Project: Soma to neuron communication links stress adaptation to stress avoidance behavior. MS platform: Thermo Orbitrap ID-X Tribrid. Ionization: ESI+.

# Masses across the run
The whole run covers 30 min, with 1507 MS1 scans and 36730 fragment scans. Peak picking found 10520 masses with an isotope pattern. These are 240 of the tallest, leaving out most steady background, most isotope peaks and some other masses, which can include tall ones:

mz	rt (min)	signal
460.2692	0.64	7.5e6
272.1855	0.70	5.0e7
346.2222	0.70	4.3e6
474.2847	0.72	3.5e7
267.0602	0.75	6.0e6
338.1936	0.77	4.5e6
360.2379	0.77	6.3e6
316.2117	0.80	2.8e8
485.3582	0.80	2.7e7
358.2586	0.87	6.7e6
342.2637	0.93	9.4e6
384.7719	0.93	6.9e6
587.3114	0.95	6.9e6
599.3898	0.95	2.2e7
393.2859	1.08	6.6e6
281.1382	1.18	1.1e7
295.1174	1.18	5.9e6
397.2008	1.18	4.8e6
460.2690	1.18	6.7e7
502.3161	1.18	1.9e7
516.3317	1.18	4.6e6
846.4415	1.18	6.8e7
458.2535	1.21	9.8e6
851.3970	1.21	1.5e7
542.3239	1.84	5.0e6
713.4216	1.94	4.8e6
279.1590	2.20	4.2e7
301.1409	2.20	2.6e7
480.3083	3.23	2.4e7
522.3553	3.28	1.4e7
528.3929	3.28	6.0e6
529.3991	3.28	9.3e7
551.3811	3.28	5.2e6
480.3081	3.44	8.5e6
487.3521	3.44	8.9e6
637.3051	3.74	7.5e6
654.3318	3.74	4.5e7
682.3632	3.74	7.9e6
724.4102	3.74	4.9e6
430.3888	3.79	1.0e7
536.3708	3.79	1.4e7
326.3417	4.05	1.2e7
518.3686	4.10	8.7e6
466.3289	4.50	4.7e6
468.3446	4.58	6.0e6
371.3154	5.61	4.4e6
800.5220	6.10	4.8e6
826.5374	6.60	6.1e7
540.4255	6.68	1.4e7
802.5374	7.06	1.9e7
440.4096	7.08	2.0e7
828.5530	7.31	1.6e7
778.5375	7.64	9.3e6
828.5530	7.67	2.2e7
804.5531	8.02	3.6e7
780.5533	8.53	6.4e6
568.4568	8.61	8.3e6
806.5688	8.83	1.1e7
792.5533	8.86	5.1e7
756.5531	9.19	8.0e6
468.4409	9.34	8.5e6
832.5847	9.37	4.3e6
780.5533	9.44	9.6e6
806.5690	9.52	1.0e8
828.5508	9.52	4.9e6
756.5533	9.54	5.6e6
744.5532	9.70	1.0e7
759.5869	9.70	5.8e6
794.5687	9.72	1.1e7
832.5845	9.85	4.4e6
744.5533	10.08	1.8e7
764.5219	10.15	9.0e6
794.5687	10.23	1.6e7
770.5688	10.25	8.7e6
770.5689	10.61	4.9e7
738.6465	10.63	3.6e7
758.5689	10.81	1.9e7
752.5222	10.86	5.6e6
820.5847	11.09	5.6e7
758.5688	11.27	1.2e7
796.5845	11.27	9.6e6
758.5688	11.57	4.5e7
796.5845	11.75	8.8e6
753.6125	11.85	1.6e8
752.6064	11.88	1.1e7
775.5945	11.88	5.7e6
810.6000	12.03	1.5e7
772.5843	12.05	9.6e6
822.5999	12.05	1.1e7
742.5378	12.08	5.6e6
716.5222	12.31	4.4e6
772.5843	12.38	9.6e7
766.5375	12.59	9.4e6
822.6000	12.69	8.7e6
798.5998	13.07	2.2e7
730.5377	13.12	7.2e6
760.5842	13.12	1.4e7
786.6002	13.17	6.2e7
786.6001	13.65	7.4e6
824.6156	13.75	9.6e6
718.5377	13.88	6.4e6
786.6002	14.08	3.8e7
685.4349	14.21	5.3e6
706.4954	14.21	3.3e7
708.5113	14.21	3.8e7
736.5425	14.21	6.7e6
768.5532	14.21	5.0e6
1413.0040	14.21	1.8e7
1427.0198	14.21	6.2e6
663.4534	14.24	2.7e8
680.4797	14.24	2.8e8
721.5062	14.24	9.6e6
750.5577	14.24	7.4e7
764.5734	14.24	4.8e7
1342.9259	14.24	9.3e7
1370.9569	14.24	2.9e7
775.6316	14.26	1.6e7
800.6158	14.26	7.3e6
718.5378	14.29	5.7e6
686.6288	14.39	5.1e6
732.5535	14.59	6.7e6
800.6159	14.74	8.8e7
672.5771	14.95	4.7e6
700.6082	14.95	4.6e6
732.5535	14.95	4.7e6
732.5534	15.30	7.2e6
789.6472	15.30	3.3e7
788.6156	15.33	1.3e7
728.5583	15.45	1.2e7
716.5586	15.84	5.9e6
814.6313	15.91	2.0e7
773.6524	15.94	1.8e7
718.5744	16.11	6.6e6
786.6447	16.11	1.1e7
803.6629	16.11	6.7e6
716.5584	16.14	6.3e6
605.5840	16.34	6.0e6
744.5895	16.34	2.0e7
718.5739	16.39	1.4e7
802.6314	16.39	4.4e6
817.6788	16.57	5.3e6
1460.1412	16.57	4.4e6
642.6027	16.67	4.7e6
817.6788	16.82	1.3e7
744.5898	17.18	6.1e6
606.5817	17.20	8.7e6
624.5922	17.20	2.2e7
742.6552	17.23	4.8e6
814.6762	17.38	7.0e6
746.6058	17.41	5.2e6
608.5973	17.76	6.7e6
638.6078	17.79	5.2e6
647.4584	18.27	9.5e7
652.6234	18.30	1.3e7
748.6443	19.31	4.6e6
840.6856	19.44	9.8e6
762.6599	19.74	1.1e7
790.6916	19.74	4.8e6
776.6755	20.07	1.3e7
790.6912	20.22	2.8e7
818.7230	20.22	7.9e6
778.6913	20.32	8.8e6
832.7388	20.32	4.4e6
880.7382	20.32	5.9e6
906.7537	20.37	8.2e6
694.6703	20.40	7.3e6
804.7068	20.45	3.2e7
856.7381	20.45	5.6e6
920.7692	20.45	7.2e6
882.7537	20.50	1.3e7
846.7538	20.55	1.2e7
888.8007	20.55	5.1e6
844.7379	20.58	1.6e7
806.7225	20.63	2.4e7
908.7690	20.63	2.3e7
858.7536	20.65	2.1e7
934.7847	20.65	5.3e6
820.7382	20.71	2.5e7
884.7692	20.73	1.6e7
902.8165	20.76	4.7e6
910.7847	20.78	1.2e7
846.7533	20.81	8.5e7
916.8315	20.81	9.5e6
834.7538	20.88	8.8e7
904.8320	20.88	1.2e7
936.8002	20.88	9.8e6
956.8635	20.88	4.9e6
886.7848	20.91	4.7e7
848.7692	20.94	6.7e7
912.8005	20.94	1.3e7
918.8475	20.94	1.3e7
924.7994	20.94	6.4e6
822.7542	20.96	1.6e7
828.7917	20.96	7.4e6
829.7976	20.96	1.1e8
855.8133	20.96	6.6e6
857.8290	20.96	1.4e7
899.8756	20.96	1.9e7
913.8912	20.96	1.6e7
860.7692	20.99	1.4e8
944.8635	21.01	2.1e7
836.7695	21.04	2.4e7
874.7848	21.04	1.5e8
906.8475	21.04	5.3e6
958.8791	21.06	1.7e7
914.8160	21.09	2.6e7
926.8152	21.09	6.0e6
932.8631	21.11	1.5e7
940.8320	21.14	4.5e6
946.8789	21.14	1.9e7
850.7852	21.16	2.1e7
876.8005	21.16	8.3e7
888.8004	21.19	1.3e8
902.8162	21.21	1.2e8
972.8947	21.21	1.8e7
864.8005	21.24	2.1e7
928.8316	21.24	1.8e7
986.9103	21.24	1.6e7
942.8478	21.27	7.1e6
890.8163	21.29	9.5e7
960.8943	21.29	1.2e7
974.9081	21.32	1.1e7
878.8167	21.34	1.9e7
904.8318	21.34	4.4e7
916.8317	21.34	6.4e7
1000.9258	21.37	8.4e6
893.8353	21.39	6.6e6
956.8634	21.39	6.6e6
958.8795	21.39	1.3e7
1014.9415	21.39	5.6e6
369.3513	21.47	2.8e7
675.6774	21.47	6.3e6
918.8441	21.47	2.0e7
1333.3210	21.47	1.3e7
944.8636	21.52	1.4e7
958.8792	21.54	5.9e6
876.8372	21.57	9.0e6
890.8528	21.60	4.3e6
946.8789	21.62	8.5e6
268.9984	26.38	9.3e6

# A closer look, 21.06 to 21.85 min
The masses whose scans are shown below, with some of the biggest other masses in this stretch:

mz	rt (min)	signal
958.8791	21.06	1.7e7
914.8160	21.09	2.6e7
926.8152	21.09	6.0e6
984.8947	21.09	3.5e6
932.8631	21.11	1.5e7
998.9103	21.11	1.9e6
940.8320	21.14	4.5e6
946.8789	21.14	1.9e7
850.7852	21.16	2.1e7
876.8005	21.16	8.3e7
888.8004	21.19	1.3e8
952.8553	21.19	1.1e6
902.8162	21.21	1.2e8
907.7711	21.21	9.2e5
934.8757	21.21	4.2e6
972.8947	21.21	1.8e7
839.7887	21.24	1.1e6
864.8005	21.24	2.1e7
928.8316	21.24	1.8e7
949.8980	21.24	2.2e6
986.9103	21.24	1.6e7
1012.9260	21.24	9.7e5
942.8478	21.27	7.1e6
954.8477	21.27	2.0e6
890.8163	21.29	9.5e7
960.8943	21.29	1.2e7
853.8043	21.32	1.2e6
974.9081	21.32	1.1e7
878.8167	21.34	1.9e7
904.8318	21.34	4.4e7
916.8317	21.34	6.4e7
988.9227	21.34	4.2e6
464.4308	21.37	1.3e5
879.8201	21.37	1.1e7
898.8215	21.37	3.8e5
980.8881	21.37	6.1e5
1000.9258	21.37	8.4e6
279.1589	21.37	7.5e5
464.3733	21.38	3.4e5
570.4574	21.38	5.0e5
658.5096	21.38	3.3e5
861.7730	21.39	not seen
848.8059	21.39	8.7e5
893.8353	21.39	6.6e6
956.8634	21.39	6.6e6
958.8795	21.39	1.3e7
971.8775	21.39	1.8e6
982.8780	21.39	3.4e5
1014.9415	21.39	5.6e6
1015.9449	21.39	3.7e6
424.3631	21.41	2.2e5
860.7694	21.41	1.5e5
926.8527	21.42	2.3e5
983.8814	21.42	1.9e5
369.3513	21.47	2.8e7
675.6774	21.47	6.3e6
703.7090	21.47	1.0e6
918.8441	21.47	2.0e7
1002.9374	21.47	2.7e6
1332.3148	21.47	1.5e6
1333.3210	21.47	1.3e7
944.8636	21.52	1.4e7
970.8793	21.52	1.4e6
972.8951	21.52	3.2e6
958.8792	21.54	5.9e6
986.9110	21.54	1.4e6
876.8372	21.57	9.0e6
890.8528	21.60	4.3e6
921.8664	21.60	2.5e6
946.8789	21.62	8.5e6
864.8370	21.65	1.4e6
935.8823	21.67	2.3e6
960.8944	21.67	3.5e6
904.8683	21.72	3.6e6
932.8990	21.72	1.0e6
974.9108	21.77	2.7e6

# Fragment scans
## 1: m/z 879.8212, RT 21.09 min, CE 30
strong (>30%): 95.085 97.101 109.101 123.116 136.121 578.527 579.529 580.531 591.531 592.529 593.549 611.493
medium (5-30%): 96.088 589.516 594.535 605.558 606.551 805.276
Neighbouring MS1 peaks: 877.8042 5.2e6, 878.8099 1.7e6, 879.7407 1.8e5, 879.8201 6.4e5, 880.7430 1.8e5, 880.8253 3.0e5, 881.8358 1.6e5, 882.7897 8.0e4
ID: Tentative composition C55H108NO6+. The selected precursor is its M+1 isotope peak.

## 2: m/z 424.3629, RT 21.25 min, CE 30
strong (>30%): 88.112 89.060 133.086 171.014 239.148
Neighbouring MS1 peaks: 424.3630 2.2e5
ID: Composition C22H50NO6+; not identified further. Confidence 0.97. Class: Organooxygen compounds.
Fragment ions: 239.148 = C10H23O6+

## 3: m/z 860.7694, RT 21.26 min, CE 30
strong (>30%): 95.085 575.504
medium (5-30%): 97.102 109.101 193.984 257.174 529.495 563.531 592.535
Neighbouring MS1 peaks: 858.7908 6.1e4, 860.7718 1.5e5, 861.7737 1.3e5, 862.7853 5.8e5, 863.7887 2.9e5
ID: Level 3: TG 51:3 | C54H98O6 | [M+NH4]+. Only the total of carbons and double bonds is known.
Fragment ions: 95.085 = C7H11+; 97.102 = C7H13+; 109.101 = C8H13+; 257.174 = C14H25O4+

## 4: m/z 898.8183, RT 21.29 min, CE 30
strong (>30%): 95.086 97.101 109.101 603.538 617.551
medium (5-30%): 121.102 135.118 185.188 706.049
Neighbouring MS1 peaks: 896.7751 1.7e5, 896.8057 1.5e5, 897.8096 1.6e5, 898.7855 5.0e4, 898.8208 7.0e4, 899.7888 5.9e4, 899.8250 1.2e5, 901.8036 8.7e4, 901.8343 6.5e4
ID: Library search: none. No formula scored well. Fragments with one fitting formula: 109.101 C8H13+, 97.101 C7H13+, 95.086 C7H11+.

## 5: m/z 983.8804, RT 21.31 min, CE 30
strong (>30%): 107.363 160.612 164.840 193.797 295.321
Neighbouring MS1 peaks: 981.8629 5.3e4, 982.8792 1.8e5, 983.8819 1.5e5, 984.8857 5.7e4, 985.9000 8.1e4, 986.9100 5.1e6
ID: Tentative composition C63H116NO6+. The selected precursor is its M+1 isotope peak.

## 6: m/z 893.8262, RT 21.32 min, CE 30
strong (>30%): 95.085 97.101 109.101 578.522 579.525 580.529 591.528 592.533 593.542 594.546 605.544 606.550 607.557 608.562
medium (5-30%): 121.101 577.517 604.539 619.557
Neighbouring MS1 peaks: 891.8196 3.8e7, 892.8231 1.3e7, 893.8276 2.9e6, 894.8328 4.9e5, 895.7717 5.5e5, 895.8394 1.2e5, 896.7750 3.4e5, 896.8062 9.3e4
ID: Composition C55H109N2O6+; not identified further. Another ion of the same compound would help confirm this.

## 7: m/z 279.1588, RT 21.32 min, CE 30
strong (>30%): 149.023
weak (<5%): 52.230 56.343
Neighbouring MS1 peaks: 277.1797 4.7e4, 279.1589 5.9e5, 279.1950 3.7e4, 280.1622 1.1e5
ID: C16H23O4+; most likely C16H22O4 as [M+H]+. No structure assigned. This scan alone may not settle the call. Confidence 0.75.
Fragment ions: 149.023 = C8H5O3+
Structure candidates for C16H22O4 [M+H]+, most likely first: 0.23 Dibutyl phthalate, CCCCOC(=O)c1ccccc1C(=O)OCCCC; 0.15 Diisobutyl phthalate, CC(C)COC(=O)c1ccccc1C(=O)OCC(C)C; 0.04 MEHP, CCCCC(CC)COC(=O)c1ccccc1C(=O)O; 0.04 Octyl hydrogen phthalate, CCCCCCCCOC(=O)c1ccccc1C(=O)O; 0.54 none of these

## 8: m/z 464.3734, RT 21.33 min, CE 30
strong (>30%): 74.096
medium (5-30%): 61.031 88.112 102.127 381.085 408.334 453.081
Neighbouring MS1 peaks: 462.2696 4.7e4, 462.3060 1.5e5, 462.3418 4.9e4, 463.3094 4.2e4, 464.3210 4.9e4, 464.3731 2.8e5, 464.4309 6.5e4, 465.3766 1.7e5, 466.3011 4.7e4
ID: Composition C28H50NO4+; not identified further. Confidence 0.98.
Fragment ions: 74.096 = C4H12N+; 88.112 = C5H14N+; 102.127 = C6H16N+

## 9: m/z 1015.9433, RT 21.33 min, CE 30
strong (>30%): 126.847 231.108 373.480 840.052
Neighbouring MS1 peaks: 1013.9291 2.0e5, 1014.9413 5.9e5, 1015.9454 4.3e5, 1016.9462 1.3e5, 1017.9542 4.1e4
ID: Tentative composition C65H124NO6+. The selected precursor is its M+1 isotope peak.

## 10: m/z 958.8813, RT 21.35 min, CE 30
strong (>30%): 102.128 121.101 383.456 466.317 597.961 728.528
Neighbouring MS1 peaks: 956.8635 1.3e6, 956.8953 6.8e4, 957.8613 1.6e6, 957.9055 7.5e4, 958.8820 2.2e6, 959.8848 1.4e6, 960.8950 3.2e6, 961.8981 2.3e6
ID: Composition C61H116NO6+; not identified further. Confidence 0.96. Class: Glycerolipids. This scan alone may not settle the call.
Fragment ions: 121.101 = C9H13+

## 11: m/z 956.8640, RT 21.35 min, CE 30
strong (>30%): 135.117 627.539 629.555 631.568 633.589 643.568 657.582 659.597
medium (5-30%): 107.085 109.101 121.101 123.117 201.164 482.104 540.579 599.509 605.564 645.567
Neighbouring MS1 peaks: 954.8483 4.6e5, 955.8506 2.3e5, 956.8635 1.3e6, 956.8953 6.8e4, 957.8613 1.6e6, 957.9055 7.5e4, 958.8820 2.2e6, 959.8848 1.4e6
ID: Composition C61H114NO6+; not identified further.

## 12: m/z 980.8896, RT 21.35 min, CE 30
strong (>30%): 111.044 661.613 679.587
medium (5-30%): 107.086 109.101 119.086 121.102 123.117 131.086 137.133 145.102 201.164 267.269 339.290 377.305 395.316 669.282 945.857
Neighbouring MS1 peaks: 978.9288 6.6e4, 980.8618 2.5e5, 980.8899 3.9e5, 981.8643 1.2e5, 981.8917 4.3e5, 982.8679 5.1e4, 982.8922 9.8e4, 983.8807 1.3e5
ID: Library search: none. No formula scored well. Fragments with one fitting formula: 123.117 C9H15+, 119.086 C9H11+, 111.044 C6H7O2+, 109.101 C8H13+, 107.086 C8H11+.

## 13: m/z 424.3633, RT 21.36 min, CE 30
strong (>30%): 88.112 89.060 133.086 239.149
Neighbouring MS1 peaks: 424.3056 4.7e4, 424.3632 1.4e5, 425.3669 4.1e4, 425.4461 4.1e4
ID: Composition C22H50NO6+; not identified further. Confidence 0.98.
Fragment ions: 239.149 = C10H23O6+

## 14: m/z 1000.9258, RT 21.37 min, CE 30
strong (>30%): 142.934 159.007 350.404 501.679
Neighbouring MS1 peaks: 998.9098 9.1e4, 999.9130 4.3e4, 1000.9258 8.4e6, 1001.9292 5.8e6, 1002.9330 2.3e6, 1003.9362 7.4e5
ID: Tentative composition C64H122NO6+. This scan alone may not settle the call. Some main peaks are unassigned, so the spectrum may be mixed.

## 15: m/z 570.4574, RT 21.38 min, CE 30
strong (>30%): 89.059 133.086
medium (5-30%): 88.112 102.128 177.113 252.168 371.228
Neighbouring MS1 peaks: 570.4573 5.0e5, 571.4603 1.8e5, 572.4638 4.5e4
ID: C29H64NO9+; most likely C29H60O9 as [M+NH4]+. No structure assigned. Confidence 0.95.
Fragment ions: 89.059 = C4H9O2+; 133.086 = C6H13O3+; 177.113 = C8H17O4+; 371.228 = C16H35O9+
Structure candidates for C29H60O9 [M+NH4]+, most likely first: 0.26 CCCCCCCCCCCC(C)OCCOCCOCCOCCOCCOCCOCCOCCO; 0.14 CCCCCCCCCCCCCOCCOCCOCCOCCOCCOCCOCCOCCO; 0.04 CCCCCCCCCCC(CC)OCCOCCOCCOCCOCCOCCOCCOCCO (in silico); 0.03 CCCCCCC(CCCCCC)OCCOCCOCCOCCOCCOCCOCCOCCO (in silico); 0.53 none of these

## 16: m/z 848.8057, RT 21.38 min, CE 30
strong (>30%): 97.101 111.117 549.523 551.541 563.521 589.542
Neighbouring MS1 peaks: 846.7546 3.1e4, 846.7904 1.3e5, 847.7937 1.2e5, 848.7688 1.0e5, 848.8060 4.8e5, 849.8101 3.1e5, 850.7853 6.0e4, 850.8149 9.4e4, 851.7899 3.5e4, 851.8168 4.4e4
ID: Tentative composition C54H106NO5+. This scan alone may not settle the call. Confidence 0.86.
Fragment ions: 97.101 = C7H13+; 111.117 = C8H15+; 549.523 = C36H69O3+; 589.542 = C38H71NO3+•

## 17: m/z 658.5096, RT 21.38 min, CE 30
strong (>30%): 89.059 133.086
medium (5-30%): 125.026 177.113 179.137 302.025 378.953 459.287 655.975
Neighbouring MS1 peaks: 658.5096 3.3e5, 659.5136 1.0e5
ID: C33H72NO11+; most likely C33H68O11 as [M+NH4]+. No structure assigned. Confidence 0.77.
Fragment ions: 89.059 = C4H9O2+; 133.086 = C6H13O3+; 177.113 = C8H17O4+
Structure candidates for C33H68O11 [M+NH4]+, most likely first: 0.23 C13-Alcohol-10-ethoxylate, CCCCCCCCCCCCCOCCOCCOCCOCCOCCOCCOCCOCCOCCOCCO; 0.20 CCCCCCCCCCCC(C)OCCOCCOCCOCCOCCOCCOCCOCCOCCOCCO; 0.05 CC(C)CCCCCCCCCCOCCOCCOCCOCCOCCOCCOCCOCCOCCOCCO; 0.52 none of these

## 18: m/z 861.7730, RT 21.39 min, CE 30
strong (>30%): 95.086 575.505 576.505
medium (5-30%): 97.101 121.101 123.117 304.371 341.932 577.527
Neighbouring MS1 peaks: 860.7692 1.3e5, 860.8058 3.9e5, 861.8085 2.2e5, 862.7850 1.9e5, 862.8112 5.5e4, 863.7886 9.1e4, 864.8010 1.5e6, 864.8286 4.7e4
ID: Composition C54H102NO6+; not identified further. The selected precursor is its M+1 isotope peak.

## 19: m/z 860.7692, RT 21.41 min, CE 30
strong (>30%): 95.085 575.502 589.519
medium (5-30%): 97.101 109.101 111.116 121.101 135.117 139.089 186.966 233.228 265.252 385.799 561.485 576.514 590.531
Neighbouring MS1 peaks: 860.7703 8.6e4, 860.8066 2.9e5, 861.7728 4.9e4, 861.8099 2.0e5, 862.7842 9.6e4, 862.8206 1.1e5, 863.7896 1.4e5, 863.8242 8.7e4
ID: C54H102NO6+; most likely C54H98O6 as [M+NH4]+. No structure assigned. Confidence 0.91. Class: Glycerolipids.
Fragment ions: 95.085 = C7H11+; 97.101 = C7H13+; 109.101 = C8H13+; 111.116 = C8H15+; 121.101 = C9H13+; 135.117 = C10H15+; 265.252 = C18H33O+; 561.485 = C36H65O4+; 575.502 = C37H67O4+; 589.519 = C38H69O4+

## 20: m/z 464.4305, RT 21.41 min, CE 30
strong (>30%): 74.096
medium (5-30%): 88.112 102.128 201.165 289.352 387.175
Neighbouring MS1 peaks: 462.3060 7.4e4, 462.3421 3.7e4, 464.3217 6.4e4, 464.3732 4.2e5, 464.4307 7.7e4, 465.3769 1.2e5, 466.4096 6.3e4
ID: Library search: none. No formula scored well. Fragments with one fitting formula: 102.128 C6H16N+, 88.112 C5H14N+, 74.096 C4H12N+. The spectrum may be mixed.

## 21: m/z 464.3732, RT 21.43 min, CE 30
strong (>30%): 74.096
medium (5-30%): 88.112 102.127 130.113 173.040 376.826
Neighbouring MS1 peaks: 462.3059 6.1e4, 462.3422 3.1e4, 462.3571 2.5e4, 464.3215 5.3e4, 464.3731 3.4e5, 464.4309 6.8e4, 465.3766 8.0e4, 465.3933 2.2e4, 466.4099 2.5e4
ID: Composition C28H50NO4+; not identified further. Confidence 0.98.
Fragment ions: 74.096 = C4H12N+; 88.112 = C5H14N+; 102.127 = C6H16N+

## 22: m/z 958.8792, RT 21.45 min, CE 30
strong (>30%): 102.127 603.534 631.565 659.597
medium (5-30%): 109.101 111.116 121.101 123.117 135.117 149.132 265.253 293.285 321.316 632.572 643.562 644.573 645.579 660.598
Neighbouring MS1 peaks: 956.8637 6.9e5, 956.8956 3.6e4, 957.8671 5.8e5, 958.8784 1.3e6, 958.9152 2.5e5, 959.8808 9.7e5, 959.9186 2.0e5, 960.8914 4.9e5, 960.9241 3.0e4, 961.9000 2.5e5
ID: Composition C61H116NO6+; not identified further. Confidence 1.00.
Fragment ions: 109.101 = C8H13+; 111.116 = C8H15+; 121.101 = C9H13+; 123.117 = C9H15+; 135.117 = C10H15+; 149.132 = C11H17+; 603.534 = C39H71O4+; 631.565 = C41H75O4+; 644.573 = C42H76O4+•; 645.579 = C42H77O4+; 659.597 = C43H79O4+

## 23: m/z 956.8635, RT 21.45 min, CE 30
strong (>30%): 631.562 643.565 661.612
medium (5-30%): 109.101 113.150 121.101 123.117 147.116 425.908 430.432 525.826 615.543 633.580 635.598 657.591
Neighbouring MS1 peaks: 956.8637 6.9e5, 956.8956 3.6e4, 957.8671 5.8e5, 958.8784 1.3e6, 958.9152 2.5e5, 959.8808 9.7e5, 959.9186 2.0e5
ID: Composition C61H114NO6+; not identified further. Confidence 1.00. Class: Glycerolipids.
Fragment ions: 109.101 = C8H13+; 121.101 = C9H13+; 123.117 = C9H15+; 147.116 = C11H15+; 633.580 = C41H77O4+; 635.598 = C41H79O4+; 643.565 = C42H75O4+; 661.612 = C43H81O4+

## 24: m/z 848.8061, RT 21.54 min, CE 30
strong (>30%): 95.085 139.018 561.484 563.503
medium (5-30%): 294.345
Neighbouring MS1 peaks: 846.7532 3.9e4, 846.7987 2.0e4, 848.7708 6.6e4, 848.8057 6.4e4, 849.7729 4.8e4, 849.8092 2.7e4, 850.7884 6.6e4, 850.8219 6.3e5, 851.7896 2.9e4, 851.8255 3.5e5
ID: Tentative composition C54H106NO5+. The spectrum may be mixed.
Fragment ions: 95.085 = C7H11+; 563.503 = C36H67O4+

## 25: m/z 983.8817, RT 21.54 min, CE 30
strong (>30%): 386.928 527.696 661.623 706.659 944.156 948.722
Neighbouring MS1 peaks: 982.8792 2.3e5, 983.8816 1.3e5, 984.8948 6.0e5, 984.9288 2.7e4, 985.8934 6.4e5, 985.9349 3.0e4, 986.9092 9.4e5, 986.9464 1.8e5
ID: Tentative composition C63H116NO6+. The selected precursor is its M+1 isotope peak.

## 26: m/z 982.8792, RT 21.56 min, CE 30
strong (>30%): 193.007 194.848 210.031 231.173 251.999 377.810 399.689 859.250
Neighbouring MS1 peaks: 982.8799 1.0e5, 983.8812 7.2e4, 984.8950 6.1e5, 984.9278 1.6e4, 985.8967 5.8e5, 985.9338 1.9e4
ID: Tentative composition C63H116NO6+. Some main peaks are unassigned, so the spectrum may be mixed.

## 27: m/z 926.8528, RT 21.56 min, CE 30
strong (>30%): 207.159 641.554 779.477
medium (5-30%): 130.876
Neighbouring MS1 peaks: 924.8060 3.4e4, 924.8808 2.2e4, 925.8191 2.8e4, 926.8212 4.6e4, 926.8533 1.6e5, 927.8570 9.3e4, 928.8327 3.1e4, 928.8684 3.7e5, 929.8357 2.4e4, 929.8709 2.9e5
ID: Tentative composition C60H112NO5+. This scan alone may not settle the call.

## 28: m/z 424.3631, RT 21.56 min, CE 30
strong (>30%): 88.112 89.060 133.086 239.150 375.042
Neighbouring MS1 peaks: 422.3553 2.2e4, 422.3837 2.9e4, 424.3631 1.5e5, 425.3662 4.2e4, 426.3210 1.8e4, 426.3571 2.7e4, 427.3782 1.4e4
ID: Composition C22H50NO6+; not identified further. Confidence 0.95. Class: Organooxygen compounds.

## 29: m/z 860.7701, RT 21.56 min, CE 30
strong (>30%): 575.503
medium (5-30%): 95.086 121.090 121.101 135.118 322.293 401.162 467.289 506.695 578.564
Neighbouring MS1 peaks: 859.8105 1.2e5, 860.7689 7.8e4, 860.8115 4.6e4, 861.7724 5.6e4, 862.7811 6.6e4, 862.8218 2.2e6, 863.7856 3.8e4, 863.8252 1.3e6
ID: [M+NH4]+ of TG 51:3, C54H98O6 (rule-based lipid annotation).
Fragment ions: 95.086 = C7H11+; 121.101 = C9H13+; 575.503 = C37H67O4+

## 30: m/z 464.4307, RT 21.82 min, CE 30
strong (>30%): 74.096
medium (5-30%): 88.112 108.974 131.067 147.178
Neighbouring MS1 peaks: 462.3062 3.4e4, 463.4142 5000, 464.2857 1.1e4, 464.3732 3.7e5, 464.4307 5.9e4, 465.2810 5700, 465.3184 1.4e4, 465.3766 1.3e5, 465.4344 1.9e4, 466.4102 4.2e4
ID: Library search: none. No formula scored well. Fragments with one fitting formula: 88.112 C5H14N+, 74.096 C4H12N+. The spectrum may be mixed.

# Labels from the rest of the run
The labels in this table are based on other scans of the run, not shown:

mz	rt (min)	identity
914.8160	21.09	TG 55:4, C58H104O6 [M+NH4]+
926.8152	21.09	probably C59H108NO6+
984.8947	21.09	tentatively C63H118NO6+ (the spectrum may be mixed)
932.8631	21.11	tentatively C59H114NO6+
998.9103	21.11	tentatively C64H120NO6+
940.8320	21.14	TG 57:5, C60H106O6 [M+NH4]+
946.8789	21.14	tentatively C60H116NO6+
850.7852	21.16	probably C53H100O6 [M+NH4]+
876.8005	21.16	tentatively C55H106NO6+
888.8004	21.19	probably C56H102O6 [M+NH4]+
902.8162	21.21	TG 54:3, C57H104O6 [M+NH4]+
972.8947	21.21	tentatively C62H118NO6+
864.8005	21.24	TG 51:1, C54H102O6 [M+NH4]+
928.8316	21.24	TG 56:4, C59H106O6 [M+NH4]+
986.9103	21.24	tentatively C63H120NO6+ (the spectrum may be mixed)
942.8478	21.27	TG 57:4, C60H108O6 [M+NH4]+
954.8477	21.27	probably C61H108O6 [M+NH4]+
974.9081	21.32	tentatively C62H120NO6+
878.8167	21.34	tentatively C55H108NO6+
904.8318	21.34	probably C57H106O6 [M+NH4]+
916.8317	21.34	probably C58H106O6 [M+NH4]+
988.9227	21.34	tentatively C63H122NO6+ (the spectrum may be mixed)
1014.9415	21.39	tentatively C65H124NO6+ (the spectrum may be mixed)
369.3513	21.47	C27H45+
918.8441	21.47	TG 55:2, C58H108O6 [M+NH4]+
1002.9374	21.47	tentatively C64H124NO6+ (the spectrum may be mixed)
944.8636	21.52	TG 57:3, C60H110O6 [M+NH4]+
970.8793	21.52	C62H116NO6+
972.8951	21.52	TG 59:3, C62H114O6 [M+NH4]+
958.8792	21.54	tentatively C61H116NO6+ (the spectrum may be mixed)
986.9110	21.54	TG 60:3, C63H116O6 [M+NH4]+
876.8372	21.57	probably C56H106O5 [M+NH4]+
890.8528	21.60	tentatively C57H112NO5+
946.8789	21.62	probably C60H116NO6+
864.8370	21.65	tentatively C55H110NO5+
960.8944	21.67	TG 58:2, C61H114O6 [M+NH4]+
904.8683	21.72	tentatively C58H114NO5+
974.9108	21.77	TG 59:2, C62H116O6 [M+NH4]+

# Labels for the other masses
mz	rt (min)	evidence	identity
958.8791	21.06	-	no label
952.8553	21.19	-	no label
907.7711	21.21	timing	probably [M+Na]+ of the molecule that gives 902.8162 (TG 54:3)
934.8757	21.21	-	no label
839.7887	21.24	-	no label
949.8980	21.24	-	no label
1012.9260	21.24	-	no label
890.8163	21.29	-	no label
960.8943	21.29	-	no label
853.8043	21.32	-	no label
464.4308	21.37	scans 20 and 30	no label
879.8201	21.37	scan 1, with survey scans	probably an isotope peak of 878.8167
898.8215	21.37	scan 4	no label
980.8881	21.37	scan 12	no label
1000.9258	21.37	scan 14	tentatively C64H122NO6+ (the spectrum may be mixed)
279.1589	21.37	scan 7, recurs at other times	probably C16H22O4 [M+H]+ (perhaps background, or a peak's tail)
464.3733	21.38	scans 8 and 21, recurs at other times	C28H50NO4+ (perhaps background, or a peak's tail)
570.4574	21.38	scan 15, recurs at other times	probably C29H60O9 [M+NH4]+ (perhaps background, or a peak's tail)
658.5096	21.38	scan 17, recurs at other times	probably C33H68O11 [M+NH4]+ (perhaps background, or a peak's tail)
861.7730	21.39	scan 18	perhaps an isotope peak of C54H102NO6+ (not in the survey scan, so doubtful)
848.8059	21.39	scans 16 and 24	tentatively C54H106NO5+
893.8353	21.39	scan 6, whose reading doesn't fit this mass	no label
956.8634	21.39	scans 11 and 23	probably C61H114NO6+
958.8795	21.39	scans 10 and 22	probably C61H116NO6+
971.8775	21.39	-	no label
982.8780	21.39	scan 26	tentatively C63H116NO6+ (the spectrum may be mixed)
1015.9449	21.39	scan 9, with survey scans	probably an isotope peak of 1014.9415
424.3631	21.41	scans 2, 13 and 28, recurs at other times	C22H50NO6+ (perhaps background, or a peak's tail)
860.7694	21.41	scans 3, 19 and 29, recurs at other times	TG 51:3, C54H98O6 [M+NH4]+ (perhaps background, or a peak's tail)
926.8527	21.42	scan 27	tentatively C60H112NO5+
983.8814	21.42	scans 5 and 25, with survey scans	probably an isotope peak of 980.8881
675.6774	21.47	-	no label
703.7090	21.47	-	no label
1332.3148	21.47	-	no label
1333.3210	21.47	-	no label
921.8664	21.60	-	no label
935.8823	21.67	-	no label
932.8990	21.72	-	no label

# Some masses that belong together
- At 21.21 min, 2 masses probably come from one molecule, TG 54:3 (C57H104O6): 902.8162 [M+NH4]+ and 907.7711 [M+Na]+.